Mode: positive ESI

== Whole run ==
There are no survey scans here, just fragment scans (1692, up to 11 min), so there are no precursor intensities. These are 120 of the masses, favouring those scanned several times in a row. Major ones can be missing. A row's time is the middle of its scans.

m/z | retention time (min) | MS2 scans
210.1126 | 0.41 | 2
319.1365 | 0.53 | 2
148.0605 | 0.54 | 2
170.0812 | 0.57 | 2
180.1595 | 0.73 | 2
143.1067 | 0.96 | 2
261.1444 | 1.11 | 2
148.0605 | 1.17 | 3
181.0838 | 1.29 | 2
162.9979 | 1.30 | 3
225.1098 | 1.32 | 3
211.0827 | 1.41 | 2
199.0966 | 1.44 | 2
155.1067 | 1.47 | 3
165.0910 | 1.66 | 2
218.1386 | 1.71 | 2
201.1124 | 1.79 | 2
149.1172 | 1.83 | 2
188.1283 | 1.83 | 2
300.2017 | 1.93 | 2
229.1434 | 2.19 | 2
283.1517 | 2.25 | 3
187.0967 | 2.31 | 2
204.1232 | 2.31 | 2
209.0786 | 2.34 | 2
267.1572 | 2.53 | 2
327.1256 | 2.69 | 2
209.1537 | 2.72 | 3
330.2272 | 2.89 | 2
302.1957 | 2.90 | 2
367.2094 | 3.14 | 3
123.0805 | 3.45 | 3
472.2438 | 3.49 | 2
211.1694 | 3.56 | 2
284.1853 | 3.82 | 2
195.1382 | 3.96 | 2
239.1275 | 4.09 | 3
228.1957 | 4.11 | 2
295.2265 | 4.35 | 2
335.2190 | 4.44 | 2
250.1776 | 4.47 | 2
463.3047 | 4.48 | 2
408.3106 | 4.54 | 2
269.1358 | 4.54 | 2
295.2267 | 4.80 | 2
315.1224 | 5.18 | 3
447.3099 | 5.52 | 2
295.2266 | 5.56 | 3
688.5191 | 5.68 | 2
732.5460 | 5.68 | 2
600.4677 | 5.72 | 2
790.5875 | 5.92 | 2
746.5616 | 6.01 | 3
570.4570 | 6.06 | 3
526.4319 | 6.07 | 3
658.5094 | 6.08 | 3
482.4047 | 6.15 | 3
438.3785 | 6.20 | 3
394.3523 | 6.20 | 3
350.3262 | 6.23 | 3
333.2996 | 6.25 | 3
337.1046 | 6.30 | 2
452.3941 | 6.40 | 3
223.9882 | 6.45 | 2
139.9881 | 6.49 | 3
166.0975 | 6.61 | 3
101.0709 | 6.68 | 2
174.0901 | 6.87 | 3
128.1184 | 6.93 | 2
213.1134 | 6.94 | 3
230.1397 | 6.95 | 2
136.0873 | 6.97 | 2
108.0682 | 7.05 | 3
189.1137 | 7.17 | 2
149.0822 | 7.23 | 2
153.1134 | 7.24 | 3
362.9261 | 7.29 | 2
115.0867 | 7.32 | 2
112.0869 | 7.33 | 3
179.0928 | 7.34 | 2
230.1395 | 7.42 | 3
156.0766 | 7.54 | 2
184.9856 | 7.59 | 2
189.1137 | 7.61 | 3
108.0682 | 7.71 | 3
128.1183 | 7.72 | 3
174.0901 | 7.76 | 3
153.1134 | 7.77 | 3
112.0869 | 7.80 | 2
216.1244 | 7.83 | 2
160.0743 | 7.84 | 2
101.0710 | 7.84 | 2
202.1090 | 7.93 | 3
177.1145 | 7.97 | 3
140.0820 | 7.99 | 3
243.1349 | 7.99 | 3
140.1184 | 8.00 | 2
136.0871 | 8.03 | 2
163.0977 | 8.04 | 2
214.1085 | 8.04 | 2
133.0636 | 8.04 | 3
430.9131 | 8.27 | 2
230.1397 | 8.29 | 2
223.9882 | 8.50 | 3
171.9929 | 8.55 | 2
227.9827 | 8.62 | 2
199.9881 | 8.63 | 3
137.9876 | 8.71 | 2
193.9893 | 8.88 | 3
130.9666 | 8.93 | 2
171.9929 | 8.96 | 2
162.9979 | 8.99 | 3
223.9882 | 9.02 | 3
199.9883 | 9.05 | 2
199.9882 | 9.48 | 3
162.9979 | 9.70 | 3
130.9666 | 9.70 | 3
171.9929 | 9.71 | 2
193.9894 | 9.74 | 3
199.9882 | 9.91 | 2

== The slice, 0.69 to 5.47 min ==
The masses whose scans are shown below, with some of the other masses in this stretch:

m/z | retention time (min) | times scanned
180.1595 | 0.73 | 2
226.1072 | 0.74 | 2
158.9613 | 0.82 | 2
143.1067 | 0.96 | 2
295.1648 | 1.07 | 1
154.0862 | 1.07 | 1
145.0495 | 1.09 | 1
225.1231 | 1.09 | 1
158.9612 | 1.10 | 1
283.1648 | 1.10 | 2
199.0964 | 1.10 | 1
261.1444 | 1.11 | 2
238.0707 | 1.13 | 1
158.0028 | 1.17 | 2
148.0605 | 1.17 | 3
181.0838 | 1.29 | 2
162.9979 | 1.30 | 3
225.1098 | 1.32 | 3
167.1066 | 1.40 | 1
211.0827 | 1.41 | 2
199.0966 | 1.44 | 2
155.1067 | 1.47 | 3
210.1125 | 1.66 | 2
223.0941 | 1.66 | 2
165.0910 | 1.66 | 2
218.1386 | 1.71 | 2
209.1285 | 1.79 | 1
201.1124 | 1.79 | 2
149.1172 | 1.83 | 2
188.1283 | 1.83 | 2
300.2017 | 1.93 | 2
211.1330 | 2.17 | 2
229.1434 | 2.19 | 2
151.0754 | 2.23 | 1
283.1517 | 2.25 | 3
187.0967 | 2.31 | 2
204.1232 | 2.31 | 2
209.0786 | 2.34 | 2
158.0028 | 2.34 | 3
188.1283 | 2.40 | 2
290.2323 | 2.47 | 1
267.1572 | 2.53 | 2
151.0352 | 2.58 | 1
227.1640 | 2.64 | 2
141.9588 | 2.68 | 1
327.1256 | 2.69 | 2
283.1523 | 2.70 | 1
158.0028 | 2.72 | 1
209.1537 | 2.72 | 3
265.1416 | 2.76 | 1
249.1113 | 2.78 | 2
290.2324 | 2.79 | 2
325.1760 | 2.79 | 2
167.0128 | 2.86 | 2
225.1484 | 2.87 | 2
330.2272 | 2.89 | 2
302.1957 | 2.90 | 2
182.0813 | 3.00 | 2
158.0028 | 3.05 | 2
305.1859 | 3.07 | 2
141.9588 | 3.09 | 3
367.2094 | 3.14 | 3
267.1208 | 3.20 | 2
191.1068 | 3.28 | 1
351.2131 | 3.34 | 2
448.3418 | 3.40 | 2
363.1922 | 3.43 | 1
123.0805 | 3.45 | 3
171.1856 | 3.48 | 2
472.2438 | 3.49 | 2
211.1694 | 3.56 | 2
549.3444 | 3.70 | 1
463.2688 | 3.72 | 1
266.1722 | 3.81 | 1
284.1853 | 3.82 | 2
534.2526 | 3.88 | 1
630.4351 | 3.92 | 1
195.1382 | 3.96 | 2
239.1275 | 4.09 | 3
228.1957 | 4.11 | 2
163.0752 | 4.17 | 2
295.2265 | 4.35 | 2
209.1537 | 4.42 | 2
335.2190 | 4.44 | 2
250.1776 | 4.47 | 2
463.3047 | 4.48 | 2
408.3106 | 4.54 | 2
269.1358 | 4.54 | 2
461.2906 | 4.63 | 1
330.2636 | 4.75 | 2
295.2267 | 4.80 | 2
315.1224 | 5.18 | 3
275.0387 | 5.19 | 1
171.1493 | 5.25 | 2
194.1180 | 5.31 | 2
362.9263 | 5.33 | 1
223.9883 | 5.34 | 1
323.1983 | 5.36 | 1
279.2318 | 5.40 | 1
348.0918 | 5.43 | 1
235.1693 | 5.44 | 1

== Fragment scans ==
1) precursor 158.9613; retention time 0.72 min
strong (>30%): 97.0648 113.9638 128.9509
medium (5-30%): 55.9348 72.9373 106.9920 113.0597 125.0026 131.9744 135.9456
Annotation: Likely salt cluster ion.

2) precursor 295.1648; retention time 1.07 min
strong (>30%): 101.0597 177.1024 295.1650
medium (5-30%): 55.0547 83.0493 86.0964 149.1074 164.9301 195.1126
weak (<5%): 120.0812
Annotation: C15H23N2O4+; most likely C15H22N2O4 as [M+H]+. No structure assigned. A better scan would help confirm this.
Ranked candidates for C15H22N2O4 [M+H]+: H-Leu-Tyr-OH, CC(C)CC(N)C(=O)NC(Cc1ccc(O)cc1)C(=O)O, p=0.15; Ile-Tyr, CCC(C)C(N)C(=O)NC(Cc1ccc(O)cc1)C(=O)O, p=0.09; something else, p=0.76
Peaks: 55.0547: C4H7+; 83.0493: C5H7O+; 86.0964: C5H12N+; 101.0597: C5H9O2+; 120.0812: C8H10N+; 149.1074: C9H13N2+; 177.1024: C10H13N2O+; 195.1126: C10H15N2O2+; 295.1650: C15H23N2O4+ precursor

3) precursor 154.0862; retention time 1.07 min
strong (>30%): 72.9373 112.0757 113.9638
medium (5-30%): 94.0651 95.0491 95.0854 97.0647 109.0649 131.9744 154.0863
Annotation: Ion formula probably C8H12NO2+.

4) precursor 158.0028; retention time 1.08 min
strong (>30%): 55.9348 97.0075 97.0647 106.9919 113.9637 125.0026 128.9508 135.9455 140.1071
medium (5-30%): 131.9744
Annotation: Probably not a sample metabolite as such: iron adduct ion, FeC5H10O2+. A better scan would help confirm this.

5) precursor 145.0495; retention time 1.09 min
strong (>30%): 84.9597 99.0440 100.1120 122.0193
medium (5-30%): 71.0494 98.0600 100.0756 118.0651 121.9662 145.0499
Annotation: The ion is C6H9O4+. Much of the strong signal is not assigned to this ion.

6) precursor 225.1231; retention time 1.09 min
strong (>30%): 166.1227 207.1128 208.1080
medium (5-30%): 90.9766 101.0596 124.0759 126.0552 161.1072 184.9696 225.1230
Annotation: Ion formula probably C11H17N2O3+.
Peaks: 101.0596: C5H9O2+; 124.0759: C7H10NO+; 126.0552: C6H8NO2+ loss of C5H9NO; 161.1072: C10H13N2+ loss of CH2O2 + H2O; 166.1227: C10H16NO+ loss of CHNO2; 207.1128: C11H15N2O2+ loss of H2O; 225.1230: C11H17N2O3+ precursor

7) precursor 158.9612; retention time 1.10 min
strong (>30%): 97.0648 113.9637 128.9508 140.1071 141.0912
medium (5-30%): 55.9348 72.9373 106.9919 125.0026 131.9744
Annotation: Likely inorganic or metal-containing ion.

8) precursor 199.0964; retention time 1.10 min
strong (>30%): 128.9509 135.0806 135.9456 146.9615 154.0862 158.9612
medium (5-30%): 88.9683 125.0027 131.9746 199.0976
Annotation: The ion is C10H15O4+. A better scan would help confirm this. Much of the strong signal is not assigned to this ion.

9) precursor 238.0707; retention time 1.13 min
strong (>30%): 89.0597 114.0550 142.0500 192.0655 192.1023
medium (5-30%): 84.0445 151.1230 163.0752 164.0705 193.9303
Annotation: C11H12NO5+; most likely C11H11NO5 as [M+H]+. No structure assigned.
Ranked candidates for C11H11NO5 [M+H]+: O=C(CN1C(=O)CCC1C(=O)O)c1ccco1, p=0.49; something else, p=0.51
Peaks: 84.0445: C4H6NO+; 114.0550: C5H8NO2+; 142.0500: C6H8NO3+ loss of C5H4O2; 163.0752: C10H11O2+ loss of CHNO3; 164.0705: C9H10NO2+ loss of C2H2O3; 192.0655: C10H10NO3+ loss of CH2O2

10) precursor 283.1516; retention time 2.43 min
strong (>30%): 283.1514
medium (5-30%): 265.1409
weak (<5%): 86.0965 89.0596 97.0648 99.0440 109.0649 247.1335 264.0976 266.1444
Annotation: C13H24NaO5+; most likely C13H24O5 as [M+Na]+. No structure assigned. A better scan would help confirm this.
Peaks: 89.0596: C4H9O2+; 97.0648: C6H9O+; 99.0440: C5H7O2+; 109.0649: C7H9O+; 265.1409: C13H22NaO4+ loss of H2O; 283.1514: C13H24NaO5+ precursor

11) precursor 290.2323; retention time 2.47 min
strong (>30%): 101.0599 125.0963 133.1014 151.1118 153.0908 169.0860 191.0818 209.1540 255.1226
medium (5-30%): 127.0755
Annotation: Ion formula probably C15H32NO4+.
Peaks: 101.0599: C5H9O2+; 125.0963: C8H13O+; 127.0755: C7H11O2+; 133.1014: C10H13+; 151.1118: C10H15O+; 153.0908: C9H13O2+; 209.1540: C13H21O2+

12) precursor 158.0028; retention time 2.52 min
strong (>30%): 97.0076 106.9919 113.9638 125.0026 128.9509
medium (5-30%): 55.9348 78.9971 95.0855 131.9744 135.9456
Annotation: Probably not a sample metabolite as such: iron adduct ion, FeC5H10O2+. A better scan would help confirm this.

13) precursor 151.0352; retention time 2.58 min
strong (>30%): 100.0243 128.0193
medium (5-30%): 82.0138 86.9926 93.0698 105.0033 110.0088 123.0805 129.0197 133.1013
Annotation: Probably not a sample metabolite as such: magnesium adduct ion, MgC5H7N2O2+.

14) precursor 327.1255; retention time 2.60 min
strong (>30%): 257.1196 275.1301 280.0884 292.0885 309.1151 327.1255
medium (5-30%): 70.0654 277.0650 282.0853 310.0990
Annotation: [M+H]+ of C19H19ClN2O; a weak lead is OC1Cc2cccnc2C(=C2CCNCC2)c2ccc(Cl)cc21 or something close to it. Likely class: Benzazepines.
Ranked candidates for C19H19ClN2O [M+H]+: OC1Cc2cccnc2C(=C2CCNCC2)c2ccc(Cl)cc21, p=0.11; OC1Cc2cc(Cl)ccc2C(=C2CCNCC2)c2ncccc21, p=0.09; [O-][n+]1cccc2c1C(=C1CCNCC1)c1ccc(Cl)cc1CC2, p=0.04; OC1(C2CCNCC2)c2ccc(Cl)cc2C=Cc2cccnc21, p=0.03; something else, p=0.73
Peaks: 70.0654: C4H8N+; 257.1196: C19H15N+•; 277.0650: C18H12ClN+•; 280.0884: C18H15ClN+ loss of CH5NO; 292.0885: C19H15ClN+ loss of H2O + NH3; 309.1151: C19H18ClN2+ loss of H2O; 310.0990: C19H17ClNO+ loss of NH3; 327.1255: C19H20ClN2O+ precursor

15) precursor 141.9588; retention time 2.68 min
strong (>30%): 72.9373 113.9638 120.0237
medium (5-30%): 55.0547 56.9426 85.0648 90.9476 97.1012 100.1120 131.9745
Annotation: Probably not a sample metabolite as such: iron adduct ion, FeC3H4NO2+.

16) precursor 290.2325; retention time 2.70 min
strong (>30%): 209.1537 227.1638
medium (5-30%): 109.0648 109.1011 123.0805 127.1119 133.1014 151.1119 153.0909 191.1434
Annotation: C15H32NO4+; most likely C15H28O4 as [M+NH4]+. No structure assigned.
Peaks: 109.0648: C7H9O+; 109.1011: C8H13+; 123.0805: C8H11O+; 127.1119: C8H15O+; 133.1014: C10H13+; 151.1119: C10H15O+; 153.0909: C9H13O2+; 191.1434: C13H19O+; 209.1537: C13H21O2+; 227.1638: C13H23O3+

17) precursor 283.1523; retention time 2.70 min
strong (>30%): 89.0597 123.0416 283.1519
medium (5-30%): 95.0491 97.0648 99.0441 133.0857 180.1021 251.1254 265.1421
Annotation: Losses from the precursor: H2O to 265.1421, CH4O to 251.1254. Small ions: 133.0857 C6H13O3+, 99.0441 C5H7O2+, 97.0648 C6H9O+, 95.0491 C6H7O+, 89.0597 C4H9O2+.

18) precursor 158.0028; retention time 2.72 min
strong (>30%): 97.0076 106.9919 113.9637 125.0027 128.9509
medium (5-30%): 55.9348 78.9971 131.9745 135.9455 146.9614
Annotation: Probably not a sample metabolite as such: iron adduct ion, FeC5H10O2+. A better scan would help confirm this.

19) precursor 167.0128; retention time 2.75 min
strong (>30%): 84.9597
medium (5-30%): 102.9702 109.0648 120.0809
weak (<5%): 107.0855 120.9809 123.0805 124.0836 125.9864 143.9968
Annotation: Probably not a sample metabolite as such: calcium adduct ion, CaC5H7N2O2+.

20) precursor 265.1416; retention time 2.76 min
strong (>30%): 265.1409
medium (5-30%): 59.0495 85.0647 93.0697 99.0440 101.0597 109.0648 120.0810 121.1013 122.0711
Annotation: Small ions: 122.0711 C6H8N3+, 121.1013 C9H13+, 120.0810 C8H10N+, 109.0648 C7H9O+, 101.0597 C5H9O2+, 99.0440 C5H7O2+, 93.0697 C7H9+, 85.0647 C5H9O+, 59.0495 C3H7O+.

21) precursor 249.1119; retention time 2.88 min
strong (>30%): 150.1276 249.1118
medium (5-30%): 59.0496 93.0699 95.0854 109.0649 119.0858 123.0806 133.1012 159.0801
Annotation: Ion formula probably C14H17O4+.
Ranked candidates for C14H16O4 [M+H]+: C=C(C)C(=O)OC1C2OC(=O)C3CC1(C)C=CC32, p=0.05; Creolophin D, C=C1C(O)C2OC23CC2C4OC4(C)C(=O)C2C13C, p=0.05; something else, p=0.90
Peaks: 59.0496: C3H7O+; 93.0699: C7H9+; 95.0854: C7H11+; 109.0649: C7H9O+; 119.0858: C9H11+; 123.0806: C8H11O+; 133.1012: C10H13+; 159.0801: C11H11O+ loss of C3H6O3; 249.1118: C14H17O4+ precursor

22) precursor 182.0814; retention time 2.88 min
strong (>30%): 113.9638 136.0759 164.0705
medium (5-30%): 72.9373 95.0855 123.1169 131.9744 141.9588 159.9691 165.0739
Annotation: C9H12NO3+; most likely C9H11NO3 as [M+H]+. No structure assigned. Much of the strong signal is not assigned to this ion.

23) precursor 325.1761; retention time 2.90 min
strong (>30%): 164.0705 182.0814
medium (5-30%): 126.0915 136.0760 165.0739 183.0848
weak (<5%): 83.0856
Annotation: Ion formula probably C16H25N2O5+. Another ion of the same compound would help confirm this.
Peaks: 126.0915: C7H12NO+; 136.0760: C8H10NO+; 164.0705: C9H10NO2+; 182.0814: C9H12NO3+

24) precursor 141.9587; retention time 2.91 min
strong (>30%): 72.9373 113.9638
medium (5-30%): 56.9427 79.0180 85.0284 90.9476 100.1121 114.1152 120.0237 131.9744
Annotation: Likely inorganic or metal-containing ion.

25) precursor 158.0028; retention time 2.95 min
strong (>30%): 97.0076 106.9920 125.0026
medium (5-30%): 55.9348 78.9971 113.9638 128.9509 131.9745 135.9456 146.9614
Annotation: Unassigned.

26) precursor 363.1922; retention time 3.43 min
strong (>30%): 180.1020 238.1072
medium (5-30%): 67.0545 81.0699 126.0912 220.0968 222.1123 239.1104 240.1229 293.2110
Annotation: Small ions: 126.0912 C7H12NO+, 81.0699 C6H9+, 67.0545 C5H7+. Candidate ion formulas, none certain: C19H27N2O5+, score 0.08.

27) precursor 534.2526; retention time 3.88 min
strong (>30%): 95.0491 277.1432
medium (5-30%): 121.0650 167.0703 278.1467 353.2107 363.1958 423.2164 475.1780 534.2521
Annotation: Small ions: 167.0703 C9H11O3+, 121.0650 C8H9O+, 95.0491 C6H7O+. Candidate ion formulas, none certain: C28H40NO7S+, score 0.28.

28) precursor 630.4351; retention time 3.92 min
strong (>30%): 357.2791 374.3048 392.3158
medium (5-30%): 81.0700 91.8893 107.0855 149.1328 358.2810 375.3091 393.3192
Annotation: Small ions: 149.1328 C11H17+, 107.0855 C8H11+, 81.0700 C6H9+.

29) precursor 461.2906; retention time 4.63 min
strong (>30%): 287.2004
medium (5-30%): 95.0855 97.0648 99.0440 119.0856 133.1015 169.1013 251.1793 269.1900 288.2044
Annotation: Ion formula probably C27H41O6+. A better scan would help confirm this.
Peaks: 95.0855: C7H11+; 97.0648: C6H9O+; 99.0440: C5H7O2+; 119.0856: C9H11+; 133.1015: C10H13+; 169.1013: C13H13+; 251.1793: C19H23+; 269.1900: C19H25O+; 287.2004: C19H27O2+

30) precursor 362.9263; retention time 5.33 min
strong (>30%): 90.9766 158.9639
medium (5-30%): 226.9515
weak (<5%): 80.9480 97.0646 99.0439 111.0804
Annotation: Likely salt cluster ion.

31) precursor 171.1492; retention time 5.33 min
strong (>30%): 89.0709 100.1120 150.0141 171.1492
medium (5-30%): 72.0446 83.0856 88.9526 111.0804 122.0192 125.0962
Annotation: C9H19N2O+; most likely C9H18N2O as [M+H]+. No structure assigned.
Peaks: 72.0446: C3H6NO+ loss of C6H13N; 83.0856: C6H11+ loss of C3H8N2O; 89.0709: C3H9N2O+ loss of C6H10; 100.1120: C6H14N+ loss of C3H5NO; 111.0804: C7H11O+ loss of C2H8N2; 125.0962: C8H13O+ loss of CH6N2; 171.1492: C9H19N2O+ precursor

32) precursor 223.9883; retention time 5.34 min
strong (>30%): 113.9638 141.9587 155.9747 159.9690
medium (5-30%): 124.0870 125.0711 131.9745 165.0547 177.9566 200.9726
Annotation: Likely inorganic or metal-containing ion.

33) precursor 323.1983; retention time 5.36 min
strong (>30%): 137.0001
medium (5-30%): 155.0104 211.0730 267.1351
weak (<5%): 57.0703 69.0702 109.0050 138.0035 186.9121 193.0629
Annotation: Likely butyl 3-dibutoxyphosphorylpropanoate, CCCCOC(=O)CCP(=O)(OCCCC)OCCCC (C15H31O5P, [M+H]+).
Ranked candidates for C15H31O5P [M+H]+: butyl 3-dibutoxyphosphorylpropanoate, CCCCOC(=O)CCP(=O)(OCCCC)OCCCC, p=0.71; something else, p=0.29
Peaks: 109.0050: C2H6O3P+; 137.0001: C3H6O4P+; 155.0104: C3H8O5P+; 211.0730: C7H16O5P+; 267.1351: C11H24O5P+ loss of C4H8

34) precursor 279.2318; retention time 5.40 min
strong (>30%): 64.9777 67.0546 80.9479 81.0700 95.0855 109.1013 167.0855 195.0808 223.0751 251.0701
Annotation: The ion is C18H31O2+.

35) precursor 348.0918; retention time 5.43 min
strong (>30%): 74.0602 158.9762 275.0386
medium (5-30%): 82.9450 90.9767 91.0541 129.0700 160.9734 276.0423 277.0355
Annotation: [M+H]+ of C19H19Cl2NO; a weak lead is CCC(=O)NC1CCC(c2ccc(Cl)c(Cl)c2)c2ccccc21 or something close to it.
Ranked candidates for C19H19Cl2NO [M+H]+: CCC(=O)NC1CCC(c2ccc(Cl)c(Cl)c2)c2ccccc21, p=0.33; something else, p=0.67
Peaks: 74.0602: C3H8NO+; 82.9450: CHCl2+; 91.0541: C7H7+; 129.0700: C10H9+; 158.9762: C7H5Cl2+; 275.0386: C16H13Cl2+ loss of C3H7NO

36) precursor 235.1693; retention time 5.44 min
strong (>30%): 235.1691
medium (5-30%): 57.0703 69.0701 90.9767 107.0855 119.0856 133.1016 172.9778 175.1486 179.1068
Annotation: C15H23O2+; most likely C15H22O2 as [M+H]+. No structure assigned.
Ranked candidates: 3,5-Ditert-butyl-4-hydroxybenzaldehyde, CC(C)(C)c1cc(C=O)cc(C(C)(C)C)c1O as [M+H]+, p=0.29; (2,4-dimethyl-8-methylidene-2-adamantyl) acetate, C=C1C2CC3CC1C(C)(OC(C)=O)C(C2)C3C as [M+H]+, p=0.04; Kikkanol E, C=C1CCC=C(C=O)CCC(C(C)C)C(O)C1O as [M+H-H2O]+, p=0.03; something else, p=0.64
Peaks: 57.0703: C4H9+; 69.0701: C5H9+; 107.0855: C8H11+; 119.0856: C9H11+; 133.1016: C10H13+; 175.1486: C13H19+ loss of C2H4O2; 179.1068: C11H15O2+ loss of C4H8; 235.1691: C15H23O2+ precursor

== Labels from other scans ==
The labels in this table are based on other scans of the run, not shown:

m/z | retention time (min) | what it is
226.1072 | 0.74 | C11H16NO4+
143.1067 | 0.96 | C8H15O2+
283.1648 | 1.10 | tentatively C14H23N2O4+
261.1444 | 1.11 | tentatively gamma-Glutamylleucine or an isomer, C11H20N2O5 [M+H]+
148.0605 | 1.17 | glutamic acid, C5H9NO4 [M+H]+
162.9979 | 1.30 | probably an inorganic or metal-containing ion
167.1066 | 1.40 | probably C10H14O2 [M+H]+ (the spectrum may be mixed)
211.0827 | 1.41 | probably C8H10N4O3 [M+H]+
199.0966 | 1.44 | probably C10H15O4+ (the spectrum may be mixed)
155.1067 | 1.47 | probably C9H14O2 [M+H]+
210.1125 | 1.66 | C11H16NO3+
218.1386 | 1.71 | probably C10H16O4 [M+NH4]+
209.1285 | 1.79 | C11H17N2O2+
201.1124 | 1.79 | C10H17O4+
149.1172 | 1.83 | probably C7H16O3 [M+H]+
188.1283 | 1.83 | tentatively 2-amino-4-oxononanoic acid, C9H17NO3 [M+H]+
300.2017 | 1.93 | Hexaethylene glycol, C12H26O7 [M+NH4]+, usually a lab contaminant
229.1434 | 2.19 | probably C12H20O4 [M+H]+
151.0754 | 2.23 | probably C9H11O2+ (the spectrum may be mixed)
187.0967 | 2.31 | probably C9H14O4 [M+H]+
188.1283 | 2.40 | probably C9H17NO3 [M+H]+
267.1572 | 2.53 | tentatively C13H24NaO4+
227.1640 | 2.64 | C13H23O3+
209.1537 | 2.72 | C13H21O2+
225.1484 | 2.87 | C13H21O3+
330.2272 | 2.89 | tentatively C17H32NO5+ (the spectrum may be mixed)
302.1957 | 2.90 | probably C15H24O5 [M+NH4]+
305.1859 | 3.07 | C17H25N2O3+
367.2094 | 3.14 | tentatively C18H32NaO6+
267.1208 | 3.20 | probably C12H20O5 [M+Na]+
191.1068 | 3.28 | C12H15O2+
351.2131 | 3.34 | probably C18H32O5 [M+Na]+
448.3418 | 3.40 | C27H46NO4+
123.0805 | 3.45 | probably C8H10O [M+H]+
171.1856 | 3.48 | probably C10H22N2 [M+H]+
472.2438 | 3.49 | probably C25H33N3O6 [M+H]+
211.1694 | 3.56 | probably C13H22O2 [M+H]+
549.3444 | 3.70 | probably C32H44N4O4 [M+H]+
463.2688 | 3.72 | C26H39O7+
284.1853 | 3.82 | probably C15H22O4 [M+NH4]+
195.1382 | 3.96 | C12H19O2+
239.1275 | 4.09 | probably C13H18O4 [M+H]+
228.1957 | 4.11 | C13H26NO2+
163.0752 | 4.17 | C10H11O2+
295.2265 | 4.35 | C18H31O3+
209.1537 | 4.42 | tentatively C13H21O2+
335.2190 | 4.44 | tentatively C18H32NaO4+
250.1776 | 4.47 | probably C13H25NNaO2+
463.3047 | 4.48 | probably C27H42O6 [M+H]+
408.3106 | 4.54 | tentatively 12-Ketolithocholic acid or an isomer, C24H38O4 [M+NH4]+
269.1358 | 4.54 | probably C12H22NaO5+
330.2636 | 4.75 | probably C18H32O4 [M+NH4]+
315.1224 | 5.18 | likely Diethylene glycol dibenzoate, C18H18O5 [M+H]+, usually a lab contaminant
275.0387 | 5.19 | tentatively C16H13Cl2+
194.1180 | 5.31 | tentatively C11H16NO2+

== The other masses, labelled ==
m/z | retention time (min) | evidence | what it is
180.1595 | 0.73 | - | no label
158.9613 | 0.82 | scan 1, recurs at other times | probably a salt cluster ion (perhaps background, or a peak's tail)
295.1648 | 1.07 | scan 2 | probably C15H22N2O4 [M+H]+
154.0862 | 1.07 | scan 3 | tentatively C8H12NO2+
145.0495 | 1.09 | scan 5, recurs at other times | probably C6H9O4+ (the spectrum may be mixed) (perhaps background, or a peak's tail)
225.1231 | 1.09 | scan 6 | tentatively C11H17N2O3+
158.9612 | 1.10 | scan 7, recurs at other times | probably an inorganic or metal-containing ion (perhaps background, or a peak's tail)
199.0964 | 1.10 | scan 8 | probably C10H15O4+ (the spectrum may be mixed)
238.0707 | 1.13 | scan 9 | probably C11H11NO5 [M+H]+
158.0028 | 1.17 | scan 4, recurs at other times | probably an iron adduct ion (perhaps background, or a peak's tail)
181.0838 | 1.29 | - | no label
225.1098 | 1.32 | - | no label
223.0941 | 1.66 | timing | probably [M+Na]+ of the molecule that gives 218.1386 (C10H16O4)
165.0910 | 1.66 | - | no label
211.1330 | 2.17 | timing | probably [M+H-H2O]+ of the molecule that gives 229.1434 (C12H20O4)
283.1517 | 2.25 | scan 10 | probably C13H24O5 [M+Na]+
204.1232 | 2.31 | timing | probably [M+NH4]+ of the molecule that gives 187.0967 (C9H14O4)
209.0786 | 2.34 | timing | probably [M+Na]+ of the molecule that gives 187.0967 (C9H14O4)
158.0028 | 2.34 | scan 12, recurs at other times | probably an iron adduct ion (perhaps background, or a peak's tail)
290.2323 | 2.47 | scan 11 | tentatively C15H32NO4+
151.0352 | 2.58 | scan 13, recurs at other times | probably a magnesium adduct ion (perhaps background, or a peak's tail)
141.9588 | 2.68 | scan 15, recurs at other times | probably an iron adduct ion (perhaps background, or a peak's tail)
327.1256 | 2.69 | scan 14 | tentatively OC1Cc2cccnc2C(=C2CCNCC2)c2ccc(Cl)cc21 or an isomer, C19H19ClN2O [M+H]+
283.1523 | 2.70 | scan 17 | no label
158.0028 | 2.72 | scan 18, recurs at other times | probably an iron adduct ion (perhaps background, or a peak's tail)
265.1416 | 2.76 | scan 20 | no label
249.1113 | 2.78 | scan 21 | tentatively C14H17O4+
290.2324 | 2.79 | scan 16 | probably C15H28O4 [M+NH4]+
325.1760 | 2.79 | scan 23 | tentatively C16H25N2O5+
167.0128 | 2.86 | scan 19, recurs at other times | probably a calcium adduct ion (perhaps background, or a peak's tail)
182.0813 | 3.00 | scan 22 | probably C9H11NO3 [M+H]+ (the spectrum may be mixed)
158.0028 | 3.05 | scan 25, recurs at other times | no label (perhaps background, or a peak's tail)
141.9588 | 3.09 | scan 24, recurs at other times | probably an inorganic or metal-containing ion (perhaps background, or a peak's tail)
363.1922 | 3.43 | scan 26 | no label
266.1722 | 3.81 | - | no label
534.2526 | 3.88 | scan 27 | no label
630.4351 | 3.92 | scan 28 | no label
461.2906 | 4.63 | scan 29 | tentatively C27H41O6+
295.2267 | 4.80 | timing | probably [M+H-H2O]+ of the molecule that gives 330.2636 (C18H32O4)
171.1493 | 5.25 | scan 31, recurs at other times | probably C9H18N2O [M+H]+ (perhaps background, or a peak's tail)
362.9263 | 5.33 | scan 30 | probably a salt cluster ion
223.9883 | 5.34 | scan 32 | probably an inorganic or metal-containing ion
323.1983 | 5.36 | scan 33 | likely butyl 3-dibutoxyphosphorylpropanoate, C15H31O5P [M+H]+, usually a lab contaminant
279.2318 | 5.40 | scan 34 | probably C18H31O2+
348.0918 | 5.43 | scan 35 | tentatively CCC(=O)NC1CCC(c2ccc(Cl)c(Cl)c2)c2ccccc21 or an isomer, C19H19Cl2NO [M+H]+
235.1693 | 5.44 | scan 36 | probably C15H22O2 [M+H]+

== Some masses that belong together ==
- At 1.71 min, 2 masses probably come from one molecule, C10H16O4: 218.1386 [M+NH4]+ and 223.0941 [M+Na]+.
- At 2.19 min, 2 masses probably come from one molecule, C12H20O4: 229.1434 [M+H]+ and 211.1330 [M+H-H2O]+.
- At 2.31 min, 3 masses probably come from one molecule, C9H14O4: 187.0967 [M+H]+, 209.0786 [M+Na]+ and 204.1232 [M+NH4]+.
- At 4.75 min, 2 masses probably come from one molecule, C18H32O4: 330.2636 [M+NH4]+ and 295.2267 [M+H-H2O]+.